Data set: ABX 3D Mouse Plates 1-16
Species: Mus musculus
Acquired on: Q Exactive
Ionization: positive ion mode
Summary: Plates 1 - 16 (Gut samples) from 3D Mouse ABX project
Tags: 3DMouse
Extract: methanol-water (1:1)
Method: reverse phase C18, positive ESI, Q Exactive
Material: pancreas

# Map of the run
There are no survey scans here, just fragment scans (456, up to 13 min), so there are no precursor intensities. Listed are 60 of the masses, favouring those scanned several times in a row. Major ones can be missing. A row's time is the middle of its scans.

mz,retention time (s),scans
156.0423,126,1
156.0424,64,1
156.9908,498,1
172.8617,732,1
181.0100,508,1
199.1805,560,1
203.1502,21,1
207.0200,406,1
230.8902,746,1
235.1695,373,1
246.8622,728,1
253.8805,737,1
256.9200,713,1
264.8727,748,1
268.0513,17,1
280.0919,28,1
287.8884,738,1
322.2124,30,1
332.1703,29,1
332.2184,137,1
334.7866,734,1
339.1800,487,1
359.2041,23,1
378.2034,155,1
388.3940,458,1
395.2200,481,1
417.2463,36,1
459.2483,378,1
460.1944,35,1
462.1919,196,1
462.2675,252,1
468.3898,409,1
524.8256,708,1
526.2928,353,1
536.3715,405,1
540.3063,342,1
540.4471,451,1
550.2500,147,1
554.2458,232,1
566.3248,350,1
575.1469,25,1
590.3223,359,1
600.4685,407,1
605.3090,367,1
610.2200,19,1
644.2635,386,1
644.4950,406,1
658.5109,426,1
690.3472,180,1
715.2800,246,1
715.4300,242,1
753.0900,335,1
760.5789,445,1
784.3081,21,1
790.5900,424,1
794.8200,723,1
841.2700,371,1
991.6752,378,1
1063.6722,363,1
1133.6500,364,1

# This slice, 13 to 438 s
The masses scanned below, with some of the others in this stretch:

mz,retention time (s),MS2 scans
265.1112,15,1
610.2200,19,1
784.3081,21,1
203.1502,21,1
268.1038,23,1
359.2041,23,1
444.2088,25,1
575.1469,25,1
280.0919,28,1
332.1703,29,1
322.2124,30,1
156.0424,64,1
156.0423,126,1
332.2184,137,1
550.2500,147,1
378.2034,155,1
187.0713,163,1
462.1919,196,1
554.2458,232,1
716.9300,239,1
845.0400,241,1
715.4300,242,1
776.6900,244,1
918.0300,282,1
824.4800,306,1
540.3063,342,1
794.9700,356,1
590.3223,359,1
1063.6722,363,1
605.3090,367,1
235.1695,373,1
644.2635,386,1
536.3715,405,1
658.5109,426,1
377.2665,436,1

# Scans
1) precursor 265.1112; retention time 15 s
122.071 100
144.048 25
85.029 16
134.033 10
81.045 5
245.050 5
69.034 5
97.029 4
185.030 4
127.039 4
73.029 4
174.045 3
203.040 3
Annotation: The ion is C12H17N4OS+. Estimated probability 1.00.
Assigned peaks:
69.034 C4H5O+
81.045 C4H5N2+
122.071 C6H8N3+
144.048 C6H10NOS+

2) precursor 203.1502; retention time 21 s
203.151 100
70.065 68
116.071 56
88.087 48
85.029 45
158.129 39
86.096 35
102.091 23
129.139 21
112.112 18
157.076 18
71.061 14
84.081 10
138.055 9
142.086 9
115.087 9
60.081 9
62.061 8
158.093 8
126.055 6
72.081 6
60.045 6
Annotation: C8H19N4O2+; most likely C8H18N4O2 as [M+H]+. No structure assigned. Estimated probability 0.80. Likely class: Carboxylic acids and derivatives.
Assigned peaks:
60.045 C2H6NO+
60.081 C3H10N+
62.061 C2H8NO+
70.065 C4H8N+
71.061 C3H7N2+
72.081 C4H10N+
84.081 C5H10N+
85.029 C4H5O2+
86.096 C5H12N+
88.087 C3H10N3+
102.091 C5H12NO+
112.112 C7H14N+
115.087 C5H11N2O+
116.071 C5H10NO2+
129.139 C7H17N2+
142.086 C7H12NO2+
158.093 C6H12N3O2+
158.129 C7H16N3O+
203.151 precursor
Chance of each structure for C8H18N4O2 [M+H]+:
Symmetric dimethylarginine, CN=C(NC)NCCCC(N)C(=O)O, p=0.23
not listed, p=0.77

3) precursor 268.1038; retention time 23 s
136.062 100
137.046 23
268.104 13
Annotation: C10H14N5O4+; most likely C10H13N5O4 as [M+H]+. No structure assigned. Estimated probability 0.77. Likely class: Purine nucleosides.
Assigned peaks:
136.062 C5H6N5+
137.046 C5H5N4O+
268.104 precursor
Chance of each structure for C10H13N5O4 [M+H]+:
Adenosine, Nc1ncnc2c1ncn2C1OC(CO)C(O)C1O, p=0.38
2-(hydroxymethyl)-5-(2-imino-1H-purin-9-yl)oxolane-3,4-diol, N=c1nc2c(c[nH]1)ncn2C1OC(CO)C(O)C1O, p=0.07
2-(6-aminopurin-9-yl)-5-methoxyoxolane-3,4-diol, COC1OC(n2cnc3c(N)ncnc32)C(O)C1O, p=0.03
not listed, p=0.52

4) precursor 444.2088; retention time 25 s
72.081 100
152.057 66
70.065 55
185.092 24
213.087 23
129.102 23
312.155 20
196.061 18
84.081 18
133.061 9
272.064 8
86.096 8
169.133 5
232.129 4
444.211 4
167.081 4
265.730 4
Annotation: C18H30N5O8+; most likely C18H29N5O8 as [M+H]+. No structure assigned. Estimated probability 0.97. Likely class: Polypeptides.
Assigned peaks:
70.065 C4H8N+
72.081 C4H10N+
84.081 C5H10N+
86.096 C5H12N+
129.102 C6H13N2O+
133.061 C4H9N2O3+
152.057 C5H6N5O+
167.081 C8H11N2O2+
169.133 C9H17N2O+
185.092 C8H13N2O3+
196.061 C9H10NO4+
213.087 C9H13N2O4+
232.129 C9H18N3O4+
312.155 C14H22N3O5+
444.211 precursor
Chance of each structure for C18H29N5O8 [M+H]+:
CC(C)C(NC(=O)C1CCCN1C(=O)C(N)CC(=O)O)C(=O)NC(CC(N)=O)C(=O)O (in silico), p=0.18
not listed, p=0.82

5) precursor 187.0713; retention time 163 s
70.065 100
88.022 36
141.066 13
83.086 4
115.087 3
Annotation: C7H11N2O4+; most likely C7H10N2O4 as [M+H]+. No structure assigned. Estimated probability 0.91.
Assigned peaks:
70.065 C4H8N+
83.086 C6H11+
141.066 C6H9N2O2+

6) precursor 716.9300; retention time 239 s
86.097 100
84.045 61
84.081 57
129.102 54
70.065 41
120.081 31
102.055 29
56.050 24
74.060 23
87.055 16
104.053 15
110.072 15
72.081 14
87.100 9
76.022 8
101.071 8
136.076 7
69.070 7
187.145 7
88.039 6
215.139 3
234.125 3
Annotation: Low-mass fragments fit 136.076 C8H10NO+, 129.102 C6H13N2O+, 120.081 C8H10N+, 110.072 C5H8N3+, 102.055 C4H8NO2+, 101.071 C4H9N2O+, 88.039 C3H6NO2+, 87.055 C3H7N2O+, 86.097 C5H12N+, 84.081 C5H10N+, 84.045 C4H6NO+, 74.060 C3H8NO+, 72.081 C4H10N+, 70.065 C4H8N+, 69.070 C5H9+, 56.050 C3H6N+. Commonly read as 120.081 (phenylalanine immonium), 86.097 (leucine or isoleucine immonium), 84.081 (lysine or pipecolate immonium), though other structures fit.

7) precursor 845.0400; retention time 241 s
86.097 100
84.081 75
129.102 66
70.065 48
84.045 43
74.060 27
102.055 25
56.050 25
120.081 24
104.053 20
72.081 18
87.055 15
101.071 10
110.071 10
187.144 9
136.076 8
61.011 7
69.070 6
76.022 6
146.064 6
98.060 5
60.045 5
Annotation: Low-mass fragments fit 136.076 C8H10NO+, 129.102 C6H13N2O+, 120.081 C8H10N+, 110.071 C5H8N3+, 102.055 C4H8NO2+, 101.071 C4H9N2O+, 87.055 C3H7N2O+, 86.097 C5H12N+, 84.081 C5H10N+, 84.045 C4H6NO+, 74.060 C3H8NO+, 72.081 C4H10N+, 70.065 C4H8N+, 69.070 C5H9+, 56.050 C3H6N+. Commonly read as 120.081 (phenylalanine immonium), 86.097 (leucine or isoleucine immonium), 84.081 (lysine or pipecolate immonium), though other structures fit.

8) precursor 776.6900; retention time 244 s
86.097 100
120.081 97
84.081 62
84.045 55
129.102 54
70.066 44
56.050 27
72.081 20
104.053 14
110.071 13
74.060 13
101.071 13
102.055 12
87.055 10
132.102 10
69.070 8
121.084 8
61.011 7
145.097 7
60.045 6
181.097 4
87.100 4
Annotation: Low-mass fragments fit 145.097 C6H13N2O2+, 132.102 C6H14NO2+, 129.102 C6H13N2O+, 120.081 C8H10N+, 110.071 C5H8N3+, 102.055 C4H8NO2+, 101.071 C4H9N2O+, 87.055 C3H7N2O+, 86.097 C5H12N+, 84.081 C5H10N+, 84.045 C4H6NO+, 74.060 C3H8NO+, 72.081 C4H10N+, 70.066 C4H8N+, 69.070 C5H9+, 60.045 C2H6NO+, 56.050 C3H6N+. Commonly read as 120.081 (phenylalanine immonium), 86.097 (leucine or isoleucine immonium), 84.081 (lysine or pipecolate immonium), though other structures fit.

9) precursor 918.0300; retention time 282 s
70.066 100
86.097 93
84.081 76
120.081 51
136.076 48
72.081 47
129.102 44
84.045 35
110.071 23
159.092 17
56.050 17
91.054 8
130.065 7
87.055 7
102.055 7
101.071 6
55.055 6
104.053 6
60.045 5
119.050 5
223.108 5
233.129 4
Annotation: Low-mass fragments fit 159.092 C10H11N2+, 130.065 C9H8N+, 129.102 C6H13N2O+, 120.081 C8H10N+, 110.071 C5H8N3+, 102.055 C4H8NO2+, 101.071 C4H9N2O+, 91.054 C7H7+, 87.055 C3H7N2O+, 86.097 C5H12N+, 84.081 C5H10N+, 84.045 C4H6NO+, 72.081 C4H10N+, 70.066 C4H8N+, 60.045 C2H6NO+, 56.050 C3H6N+, 55.055 C4H7+. Commonly read as 159.092 (tryptophan immonium), 120.081 (phenylalanine immonium), 110.071 (histidine immonium), though other structures fit.

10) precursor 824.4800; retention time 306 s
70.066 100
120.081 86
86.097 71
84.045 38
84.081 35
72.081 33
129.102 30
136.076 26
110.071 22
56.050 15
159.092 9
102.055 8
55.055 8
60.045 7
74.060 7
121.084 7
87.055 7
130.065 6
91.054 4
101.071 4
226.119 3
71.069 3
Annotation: Low-mass fragments fit 159.092 C10H11N2+, 136.076 C8H10NO+, 130.065 C9H8N+, 129.102 C6H13N2O+, 120.081 C8H10N+, 110.071 C5H8N3+, 102.055 C4H8NO2+, 87.055 C3H7N2O+, 86.097 C5H12N+, 84.081 C5H10N+, 84.045 C4H6NO+, 74.060 C3H8NO+, 72.081 C4H10N+, 70.066 C4H8N+, 60.045 C2H6NO+, 56.050 C3H6N+, 55.055 C4H7+. Commonly read as 136.076 (tyrosine immonium), 120.081 (phenylalanine immonium), 110.071 (histidine immonium), though other structures fit.

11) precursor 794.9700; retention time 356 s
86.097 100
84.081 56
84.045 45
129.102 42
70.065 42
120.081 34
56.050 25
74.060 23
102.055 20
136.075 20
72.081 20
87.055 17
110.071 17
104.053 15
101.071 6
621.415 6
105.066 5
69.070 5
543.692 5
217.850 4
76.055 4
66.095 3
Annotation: Low-mass fragments fit 129.102 C6H13N2O+, 120.081 C8H10N+, 110.071 C5H8N3+, 105.066 C3H9N2O2+, 102.055 C4H8NO2+, 101.071 C4H9N2O+, 87.055 C3H7N2O+, 86.097 C5H12N+, 84.081 C5H10N+, 84.045 C4H6NO+, 74.060 C3H8NO+, 72.081 C4H10N+, 70.065 C4H8N+, 56.050 C3H6N+. Commonly read as 120.081 (phenylalanine immonium), 110.071 (histidine immonium), 86.097 (leucine or isoleucine immonium), though other structures fit.

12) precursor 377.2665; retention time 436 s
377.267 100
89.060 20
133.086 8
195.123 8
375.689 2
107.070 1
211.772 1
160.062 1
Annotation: The ion is C21H38NaO4+. This ion alone may not settle the call. Estimated probability 0.97.
Assigned peaks:
107.070 C4H11O3+
377.267 precursor

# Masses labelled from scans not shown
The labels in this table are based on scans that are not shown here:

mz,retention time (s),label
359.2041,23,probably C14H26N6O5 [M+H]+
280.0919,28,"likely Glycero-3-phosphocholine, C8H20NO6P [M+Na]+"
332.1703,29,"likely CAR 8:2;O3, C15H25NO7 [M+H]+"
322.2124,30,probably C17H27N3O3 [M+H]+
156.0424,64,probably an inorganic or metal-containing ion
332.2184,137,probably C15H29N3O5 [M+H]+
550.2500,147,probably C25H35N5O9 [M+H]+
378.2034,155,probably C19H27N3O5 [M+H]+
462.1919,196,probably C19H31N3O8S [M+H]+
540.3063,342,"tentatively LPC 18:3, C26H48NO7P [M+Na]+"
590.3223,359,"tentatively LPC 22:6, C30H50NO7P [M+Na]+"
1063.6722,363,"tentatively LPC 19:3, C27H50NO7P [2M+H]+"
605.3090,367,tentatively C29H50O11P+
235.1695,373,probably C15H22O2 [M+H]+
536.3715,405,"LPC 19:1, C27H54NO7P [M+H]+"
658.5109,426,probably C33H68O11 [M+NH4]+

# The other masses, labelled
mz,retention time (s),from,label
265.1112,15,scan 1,C12H17N4OS+
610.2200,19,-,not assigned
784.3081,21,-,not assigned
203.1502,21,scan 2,probably C8H18N4O2 [M+H]+
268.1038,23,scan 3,probably C10H13N5O4 [M+H]+
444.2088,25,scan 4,probably C18H29N5O8 [M+H]+
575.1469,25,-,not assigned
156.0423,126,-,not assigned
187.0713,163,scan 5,probably C7H10N2O4 [M+H]+
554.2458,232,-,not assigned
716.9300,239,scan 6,not assigned
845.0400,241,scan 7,not assigned
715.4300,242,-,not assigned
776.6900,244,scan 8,not assigned
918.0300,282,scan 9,not assigned
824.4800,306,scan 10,not assigned
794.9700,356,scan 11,not assigned
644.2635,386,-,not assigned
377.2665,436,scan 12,probably C21H38NaO4+